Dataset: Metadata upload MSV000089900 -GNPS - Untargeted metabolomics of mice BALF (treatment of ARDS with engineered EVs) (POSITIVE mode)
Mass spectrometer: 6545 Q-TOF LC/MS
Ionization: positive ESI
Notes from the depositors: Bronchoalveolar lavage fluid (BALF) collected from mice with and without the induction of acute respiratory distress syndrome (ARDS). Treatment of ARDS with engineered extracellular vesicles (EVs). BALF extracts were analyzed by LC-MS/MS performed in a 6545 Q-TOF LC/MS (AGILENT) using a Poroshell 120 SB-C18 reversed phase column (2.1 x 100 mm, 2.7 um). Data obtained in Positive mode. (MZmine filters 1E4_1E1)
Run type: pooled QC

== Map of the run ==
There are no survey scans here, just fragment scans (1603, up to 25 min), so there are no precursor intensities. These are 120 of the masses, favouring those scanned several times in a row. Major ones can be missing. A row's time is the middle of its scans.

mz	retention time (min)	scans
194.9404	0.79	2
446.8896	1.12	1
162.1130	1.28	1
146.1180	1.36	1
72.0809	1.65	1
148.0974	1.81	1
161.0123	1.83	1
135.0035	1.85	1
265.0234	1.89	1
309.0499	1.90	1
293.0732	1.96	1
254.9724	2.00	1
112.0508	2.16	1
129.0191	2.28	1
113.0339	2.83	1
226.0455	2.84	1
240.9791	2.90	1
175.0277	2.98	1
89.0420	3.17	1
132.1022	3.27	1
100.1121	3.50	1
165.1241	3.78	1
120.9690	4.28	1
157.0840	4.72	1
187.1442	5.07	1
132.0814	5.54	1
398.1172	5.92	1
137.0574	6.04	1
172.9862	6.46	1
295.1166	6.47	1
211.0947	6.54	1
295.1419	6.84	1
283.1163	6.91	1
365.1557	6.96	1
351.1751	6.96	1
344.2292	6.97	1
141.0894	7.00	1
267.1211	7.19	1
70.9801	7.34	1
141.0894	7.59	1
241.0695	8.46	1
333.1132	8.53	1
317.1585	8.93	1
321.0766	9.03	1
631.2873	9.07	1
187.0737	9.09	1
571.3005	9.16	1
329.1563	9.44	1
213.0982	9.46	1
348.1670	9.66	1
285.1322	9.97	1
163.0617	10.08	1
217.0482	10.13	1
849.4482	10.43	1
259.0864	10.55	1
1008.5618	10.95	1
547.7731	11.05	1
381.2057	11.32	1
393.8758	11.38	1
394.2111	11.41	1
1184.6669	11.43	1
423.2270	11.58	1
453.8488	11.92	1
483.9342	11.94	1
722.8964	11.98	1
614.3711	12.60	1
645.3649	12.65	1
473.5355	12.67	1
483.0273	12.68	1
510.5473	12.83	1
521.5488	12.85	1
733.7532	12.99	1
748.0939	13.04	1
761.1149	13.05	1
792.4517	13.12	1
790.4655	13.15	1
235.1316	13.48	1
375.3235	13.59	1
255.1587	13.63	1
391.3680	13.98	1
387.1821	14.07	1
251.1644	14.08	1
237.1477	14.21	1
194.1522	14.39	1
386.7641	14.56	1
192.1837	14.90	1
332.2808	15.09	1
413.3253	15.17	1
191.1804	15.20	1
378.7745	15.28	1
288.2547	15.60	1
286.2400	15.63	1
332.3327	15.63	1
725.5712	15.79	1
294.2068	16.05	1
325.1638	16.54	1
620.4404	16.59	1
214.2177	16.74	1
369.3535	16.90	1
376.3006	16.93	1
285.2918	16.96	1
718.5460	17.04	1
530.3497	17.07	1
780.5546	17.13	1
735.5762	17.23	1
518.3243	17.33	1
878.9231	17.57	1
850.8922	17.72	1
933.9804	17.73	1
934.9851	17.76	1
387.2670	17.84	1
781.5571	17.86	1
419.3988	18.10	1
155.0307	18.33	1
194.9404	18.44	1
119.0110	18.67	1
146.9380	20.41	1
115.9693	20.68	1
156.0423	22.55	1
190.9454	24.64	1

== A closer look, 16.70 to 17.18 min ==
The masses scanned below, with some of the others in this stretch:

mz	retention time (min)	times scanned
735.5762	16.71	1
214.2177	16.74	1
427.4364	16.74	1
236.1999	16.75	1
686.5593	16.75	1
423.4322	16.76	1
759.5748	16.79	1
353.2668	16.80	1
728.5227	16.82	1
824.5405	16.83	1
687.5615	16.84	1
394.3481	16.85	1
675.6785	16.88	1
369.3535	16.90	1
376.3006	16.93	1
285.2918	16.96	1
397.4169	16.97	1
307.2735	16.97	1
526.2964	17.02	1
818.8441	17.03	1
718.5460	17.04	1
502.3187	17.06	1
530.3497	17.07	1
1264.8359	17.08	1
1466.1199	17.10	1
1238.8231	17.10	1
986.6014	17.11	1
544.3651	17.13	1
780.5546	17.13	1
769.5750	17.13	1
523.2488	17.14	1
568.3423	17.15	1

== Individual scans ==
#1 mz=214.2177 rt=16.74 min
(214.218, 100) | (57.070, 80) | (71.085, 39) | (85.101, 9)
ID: Ion formula C13H28NO+; adduct and structure open.
Peak assignments:
57.070: C4H9+
71.085: C5H11+
85.101: C6H13+
214.218: precursor

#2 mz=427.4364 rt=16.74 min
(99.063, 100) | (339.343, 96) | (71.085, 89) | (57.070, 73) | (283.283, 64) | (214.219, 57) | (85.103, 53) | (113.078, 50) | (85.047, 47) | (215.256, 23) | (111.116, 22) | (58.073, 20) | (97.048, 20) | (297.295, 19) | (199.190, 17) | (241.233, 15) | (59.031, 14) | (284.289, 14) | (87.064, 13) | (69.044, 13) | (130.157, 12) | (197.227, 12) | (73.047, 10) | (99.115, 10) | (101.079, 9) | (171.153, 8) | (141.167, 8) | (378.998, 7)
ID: The ion at 214.219 would be the monomer if this is a proton-bound dimer.

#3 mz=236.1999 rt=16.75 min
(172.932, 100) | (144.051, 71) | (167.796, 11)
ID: Ion formula C13H27NNaO+; adduct and structure open. Another ion of the same compound would help confirm this. Much of the strong signal is not assigned to this ion.

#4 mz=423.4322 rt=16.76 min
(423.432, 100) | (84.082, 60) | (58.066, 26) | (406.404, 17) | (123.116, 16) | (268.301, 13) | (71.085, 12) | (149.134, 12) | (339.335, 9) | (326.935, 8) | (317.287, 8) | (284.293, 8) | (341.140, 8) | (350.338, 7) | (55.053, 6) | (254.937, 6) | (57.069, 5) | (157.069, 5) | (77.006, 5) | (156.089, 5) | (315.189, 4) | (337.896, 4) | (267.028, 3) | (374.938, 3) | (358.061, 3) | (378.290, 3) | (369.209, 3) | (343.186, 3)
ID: Best ion formula, uncertain: C27H55N2O+.

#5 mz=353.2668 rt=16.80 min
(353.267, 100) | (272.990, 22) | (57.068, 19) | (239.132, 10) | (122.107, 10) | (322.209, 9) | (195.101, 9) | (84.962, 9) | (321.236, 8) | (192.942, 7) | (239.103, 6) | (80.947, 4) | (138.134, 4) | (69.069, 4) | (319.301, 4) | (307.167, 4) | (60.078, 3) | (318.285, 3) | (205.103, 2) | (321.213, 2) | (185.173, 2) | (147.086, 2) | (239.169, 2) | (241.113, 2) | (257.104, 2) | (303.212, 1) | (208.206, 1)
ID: Best ion formula, uncertain: C19H38NaO4+. Another ion of the same compound would help confirm this.

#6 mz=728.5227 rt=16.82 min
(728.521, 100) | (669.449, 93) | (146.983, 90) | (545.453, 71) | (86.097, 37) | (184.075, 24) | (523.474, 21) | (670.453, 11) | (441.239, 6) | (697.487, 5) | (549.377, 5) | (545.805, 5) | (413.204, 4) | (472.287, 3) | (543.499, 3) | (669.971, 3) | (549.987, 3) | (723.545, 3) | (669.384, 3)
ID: Likely formula C38H76NO8P ([M+Na]+, ion C38H76NNaO8P+).
Peak assignments:
86.097: C5H12N+
146.983: C2H5NaO4P+
441.239: C21H39NaO6P+
545.453: C33H62NaO4+
669.449: C35H67NaO8P+ loss of C3H9N
728.521: precursor

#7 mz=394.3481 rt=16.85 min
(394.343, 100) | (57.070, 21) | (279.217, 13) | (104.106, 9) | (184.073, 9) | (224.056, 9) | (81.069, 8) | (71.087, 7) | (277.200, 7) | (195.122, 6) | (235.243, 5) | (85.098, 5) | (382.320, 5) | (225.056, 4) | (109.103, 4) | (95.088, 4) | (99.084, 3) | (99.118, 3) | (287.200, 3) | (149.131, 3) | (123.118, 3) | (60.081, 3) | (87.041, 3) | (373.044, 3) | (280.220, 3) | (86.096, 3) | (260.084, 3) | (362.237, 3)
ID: No confident match or formula.

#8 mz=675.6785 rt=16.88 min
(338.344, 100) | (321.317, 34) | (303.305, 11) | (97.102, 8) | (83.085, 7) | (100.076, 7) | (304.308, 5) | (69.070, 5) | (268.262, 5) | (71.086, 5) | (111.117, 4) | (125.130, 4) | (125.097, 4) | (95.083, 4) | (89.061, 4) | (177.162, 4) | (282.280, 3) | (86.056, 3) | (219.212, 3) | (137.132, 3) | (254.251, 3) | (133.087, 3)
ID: Ion formula C44H87N2O2+; adduct and structure open.
Peak assignments:
69.070: C5H9+
71.086: C5H11+
83.085: C6H11+
97.102: C7H13+
100.076: C5H10NO+
111.117: C8H15+
125.097: C8H13O+
303.305: C22H39+
321.317: C22H41O+
338.344: C22H44NO+

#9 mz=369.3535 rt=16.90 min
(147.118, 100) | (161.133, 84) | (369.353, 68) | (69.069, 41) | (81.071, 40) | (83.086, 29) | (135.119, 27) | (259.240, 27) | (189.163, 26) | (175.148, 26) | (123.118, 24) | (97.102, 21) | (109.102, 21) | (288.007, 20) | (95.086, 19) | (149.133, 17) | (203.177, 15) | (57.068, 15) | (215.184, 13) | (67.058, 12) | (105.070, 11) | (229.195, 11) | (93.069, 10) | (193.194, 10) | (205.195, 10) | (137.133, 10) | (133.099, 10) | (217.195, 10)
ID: Ion formula C27H45+; adduct and structure open.
Peak assignments:
69.069: C5H9+
81.071: C6H9+
83.086: C6H11+
95.086: C7H11+
97.102: C7H13+
105.070: C8H9+
109.102: C8H13+
123.118: C9H15+
137.133: C10H17+
147.118: C11H15+
149.133: C11H17+
161.133: C12H17+
175.148: C13H19+
205.195: C15H25+
217.195: C16H25+
229.195: C17H25+
369.353: precursor

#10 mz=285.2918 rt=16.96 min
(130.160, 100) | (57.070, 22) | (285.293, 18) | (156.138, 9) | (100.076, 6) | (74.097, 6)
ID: Likely 1,1,3,3-Tetrabutylurea, CCCCN(CCCC)C(O)=[N+](CCCC)CCCC (C17H36N2O, [M+H]+).
Peak assignments:
57.070: C4H9+ (*CCCC)
74.097: C4H12N+
100.076: C5H10NO+
130.160: C8H20N+ (*N(CCCC)CCCC)
156.138: C9H18NO+
285.293: precursor
Ranked candidates for C17H37N2O [M+H]+:
1,1,3,3-Tetrabutylurea, CCCCN(CCCC)C(O)=[N+](CCCC)CCCC 72%
other 28%

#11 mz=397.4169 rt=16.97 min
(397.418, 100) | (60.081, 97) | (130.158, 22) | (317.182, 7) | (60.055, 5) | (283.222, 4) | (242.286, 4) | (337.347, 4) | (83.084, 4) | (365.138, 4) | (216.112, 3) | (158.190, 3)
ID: Likely formula C25H53N2O ([M]+, ion C25H53N2O+).
Peak assignments:
60.081: C3H10N+
130.158: C8H20N+
242.286: C16H36N+
337.347: C23H45O+ loss of C2H8N2
397.418: precursor

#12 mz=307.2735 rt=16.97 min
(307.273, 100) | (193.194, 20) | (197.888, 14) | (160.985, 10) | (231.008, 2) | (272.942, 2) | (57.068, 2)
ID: Comes out with scan 10, and the two masses fit one molecule, C17H36N2O, as [M+H]+ there and [M+Na]+ here. The ion is then C17H36N2NaO+.

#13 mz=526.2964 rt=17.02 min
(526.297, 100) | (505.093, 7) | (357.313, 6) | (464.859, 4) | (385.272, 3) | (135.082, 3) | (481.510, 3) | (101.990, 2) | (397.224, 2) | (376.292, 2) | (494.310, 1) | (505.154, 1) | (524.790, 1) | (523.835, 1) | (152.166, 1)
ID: Fragments are those of a lysophosphatidylethanolamine. Mass fits LPE 22:6, C27H44NO7P, as [M+H]+.

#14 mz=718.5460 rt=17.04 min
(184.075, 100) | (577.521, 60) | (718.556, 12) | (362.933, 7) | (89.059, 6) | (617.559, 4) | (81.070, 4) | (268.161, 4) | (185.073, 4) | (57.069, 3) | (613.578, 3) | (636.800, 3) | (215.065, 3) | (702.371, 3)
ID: Ion formula C39H77NO8P+; adduct and structure open.
Peak assignments:
184.075: C5H15NO4P+
577.521: C37H69O4+

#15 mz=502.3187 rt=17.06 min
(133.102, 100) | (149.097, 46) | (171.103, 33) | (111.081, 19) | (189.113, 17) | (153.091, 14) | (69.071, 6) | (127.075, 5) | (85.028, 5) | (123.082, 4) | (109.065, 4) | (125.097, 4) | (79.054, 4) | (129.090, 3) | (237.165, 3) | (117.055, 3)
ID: Likely CCCc1ccc(C2OC(C(O)CO)C3OC(c4ccc(CCC)cc4)OC(CCC)C3O2)cc1 (C29H40O6, [M+NH4]+).
Peak assignments:
85.028: C4H5O2+
109.065: C7H9O+
111.081: C7H11O+
123.082: C8H11O+
127.075: C7H11O2+
133.102: C10H13+
149.097: C10H13O+
153.091: C9H13O2+
171.103: C9H15O3+
189.113: C9H17O4+
Ranked candidates for C29H40O6 [M+NH4]+:
CCCc1ccc(C2OC(C(O)CO)C3OC(c4ccc(CCC)cc4)OC(CCC)C3O2)cc1 79%
other 21%

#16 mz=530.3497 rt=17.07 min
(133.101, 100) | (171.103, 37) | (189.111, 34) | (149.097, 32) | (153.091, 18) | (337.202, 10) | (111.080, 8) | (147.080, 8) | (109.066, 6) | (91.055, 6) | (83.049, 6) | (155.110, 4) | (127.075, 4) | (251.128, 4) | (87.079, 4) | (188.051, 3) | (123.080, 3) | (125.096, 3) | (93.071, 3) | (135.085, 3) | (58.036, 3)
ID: Likely formula C31H44O6 ([M+NH4]+, ion C31H48NO6+).
Peak assignments:
83.049: C5H7O+
91.055: C7H7+
109.066: C7H9O+
111.080: C7H11O+
127.075: C7H11O2+
133.101: C10H13+
147.080: C10H11O+
149.097: C10H13O+
153.091: C9H13O2+
171.103: C9H15O3+
251.128: C14H19O4+
337.202: C19H29O5+

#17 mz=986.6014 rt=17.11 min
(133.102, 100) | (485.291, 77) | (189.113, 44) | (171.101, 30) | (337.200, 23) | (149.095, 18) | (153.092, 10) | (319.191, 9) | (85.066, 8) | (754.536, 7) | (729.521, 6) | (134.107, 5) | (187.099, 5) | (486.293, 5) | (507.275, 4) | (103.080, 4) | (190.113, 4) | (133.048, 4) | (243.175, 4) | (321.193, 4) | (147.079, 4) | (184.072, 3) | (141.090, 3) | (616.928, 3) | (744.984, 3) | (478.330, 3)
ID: Comes out with scan 15, and the two masses fit one molecule, C29H40O6, as [M+NH4]+ there and [2M+NH4]+ here. Likely CCCc1ccc(C2OC(C(O)CO)C3OC(c4ccc(CCC)cc4)OC(CCC)C3O2)cc1 (C29H40O6, [2M+NH4]+). Another ion of the same compound would help confirm this.
Peak assignments:
85.066: C5H9O+
133.102: C10H13+
153.092: C9H13O2+
189.113: C9H17O4+
319.191: C19H27O4+
337.200: C19H29O5+
485.291: C29H41O6+
507.275: C31H39O6+
729.521: C51H69O3+

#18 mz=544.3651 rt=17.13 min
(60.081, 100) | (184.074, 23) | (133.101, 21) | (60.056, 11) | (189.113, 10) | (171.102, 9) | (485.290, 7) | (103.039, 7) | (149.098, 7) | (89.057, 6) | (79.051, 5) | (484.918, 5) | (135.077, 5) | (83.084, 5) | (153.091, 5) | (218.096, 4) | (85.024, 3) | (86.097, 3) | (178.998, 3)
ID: No annotation.

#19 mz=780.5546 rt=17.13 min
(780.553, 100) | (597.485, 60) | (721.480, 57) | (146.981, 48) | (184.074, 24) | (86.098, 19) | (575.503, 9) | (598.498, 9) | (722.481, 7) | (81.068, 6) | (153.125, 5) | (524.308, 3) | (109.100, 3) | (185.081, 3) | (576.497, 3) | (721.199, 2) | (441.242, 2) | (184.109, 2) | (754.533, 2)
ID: Ion formula C42H80NNaO8P+; adduct and structure open.
Peak assignments:
146.981: C2H5NaO4P+
153.125: C8H18NaO+
185.081: C9H13O4+
721.480: C39H71NaO8P+ loss of C3H9N
780.553: precursor

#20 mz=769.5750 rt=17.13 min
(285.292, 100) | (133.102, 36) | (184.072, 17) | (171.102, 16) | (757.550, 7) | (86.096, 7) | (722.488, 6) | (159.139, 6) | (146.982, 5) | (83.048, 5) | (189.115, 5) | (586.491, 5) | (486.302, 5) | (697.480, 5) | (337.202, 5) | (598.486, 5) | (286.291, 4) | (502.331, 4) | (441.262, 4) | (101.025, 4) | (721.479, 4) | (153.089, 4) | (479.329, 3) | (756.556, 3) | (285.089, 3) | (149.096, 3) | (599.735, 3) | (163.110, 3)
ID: Unknown.

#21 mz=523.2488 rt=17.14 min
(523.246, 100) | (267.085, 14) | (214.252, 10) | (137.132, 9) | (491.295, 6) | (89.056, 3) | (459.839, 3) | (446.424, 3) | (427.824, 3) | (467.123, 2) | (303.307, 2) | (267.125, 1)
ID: Appears at about the same time as scan 15, and the two masses fit one molecule, C29H40O6, as [M+NH4]+ there and [M+K]+ here. That would make the ion C29H40KO6+.

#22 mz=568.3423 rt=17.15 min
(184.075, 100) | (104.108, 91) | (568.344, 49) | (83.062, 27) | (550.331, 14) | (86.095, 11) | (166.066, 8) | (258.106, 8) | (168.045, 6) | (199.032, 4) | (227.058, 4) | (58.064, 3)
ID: lysophosphatidylcholine; LPC 22:6; C30H50NO7P; [M+H]+.
Peak assignments:
104.108: C5H14NO+
166.066: C12H8N+
168.045: C11H6NO+
184.075: C5H15NO4P+
550.331: C30H49NO6P+ loss of H2O
568.344: precursor

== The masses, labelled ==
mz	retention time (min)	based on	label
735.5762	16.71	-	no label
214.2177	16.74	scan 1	C13H28NO+
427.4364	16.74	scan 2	no label
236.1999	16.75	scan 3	probably C13H27NNaO+ (the spectrum may be mixed)
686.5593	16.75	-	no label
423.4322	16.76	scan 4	tentatively C27H55N2O+
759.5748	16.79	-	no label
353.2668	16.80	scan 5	tentatively C19H38NaO4+
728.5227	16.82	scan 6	probably C38H76NO8P [M+Na]+
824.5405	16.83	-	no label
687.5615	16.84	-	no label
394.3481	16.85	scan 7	no label
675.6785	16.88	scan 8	C44H87N2O2+
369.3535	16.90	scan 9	C27H45+
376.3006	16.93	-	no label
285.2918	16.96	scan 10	likely 1,1,3,3-Tetrabutylurea, C17H36N2O [M+H]+, usually a lab contaminant
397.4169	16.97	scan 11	probably C25H53N2O [M]+
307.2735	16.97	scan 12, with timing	probably [M+Na]+ of the molecule that gives 285.2918 (likely 1,1,3,3-Tetrabutylurea), usually a lab contaminant
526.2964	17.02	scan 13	LPE 22:6, C27H44NO7P [M+H]+
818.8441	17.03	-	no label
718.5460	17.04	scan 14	C39H77NO8P+
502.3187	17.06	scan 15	likely CCCc1ccc(C2OC(C(O)CO)C3OC(c4ccc(CCC)cc4)OC(CCC)C3O2)cc1, C29H40O6 [M+NH4]+
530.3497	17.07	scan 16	probably C31H44O6 [M+NH4]+
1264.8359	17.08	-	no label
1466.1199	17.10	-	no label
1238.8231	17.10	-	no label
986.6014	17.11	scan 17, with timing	probably [2M+NH4]+ of the molecule that gives 502.3187 (C29H40O6)
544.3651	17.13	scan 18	no label
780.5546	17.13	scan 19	C42H80NNaO8P+
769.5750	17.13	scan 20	no label
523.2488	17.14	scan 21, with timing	probably [M+K]+ of the molecule that gives 502.3187 (C29H40O6)
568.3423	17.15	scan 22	LPC 22:6, C30H50NO7P [M+H]+

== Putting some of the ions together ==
- At 16.96 min, 2 masses probably come from one molecule, likely 1,1,3,3-Tetrabutylurea (C17H36N2O), usually a lab contaminant: 285.2918 [M+H]+ and 307.2735 [M+Na]+.
- At 17.06 min, 3 masses probably come from one molecule, likely CCCc1ccc(C2OC(C(O)CO)C3OC(c4ccc(CCC)cc4)OC(CCC)C3O2)cc1 (C29H40O6): 502.3187 [M+NH4]+, 523.2488 [M+K]+ and 986.6014 [2M+NH4]+.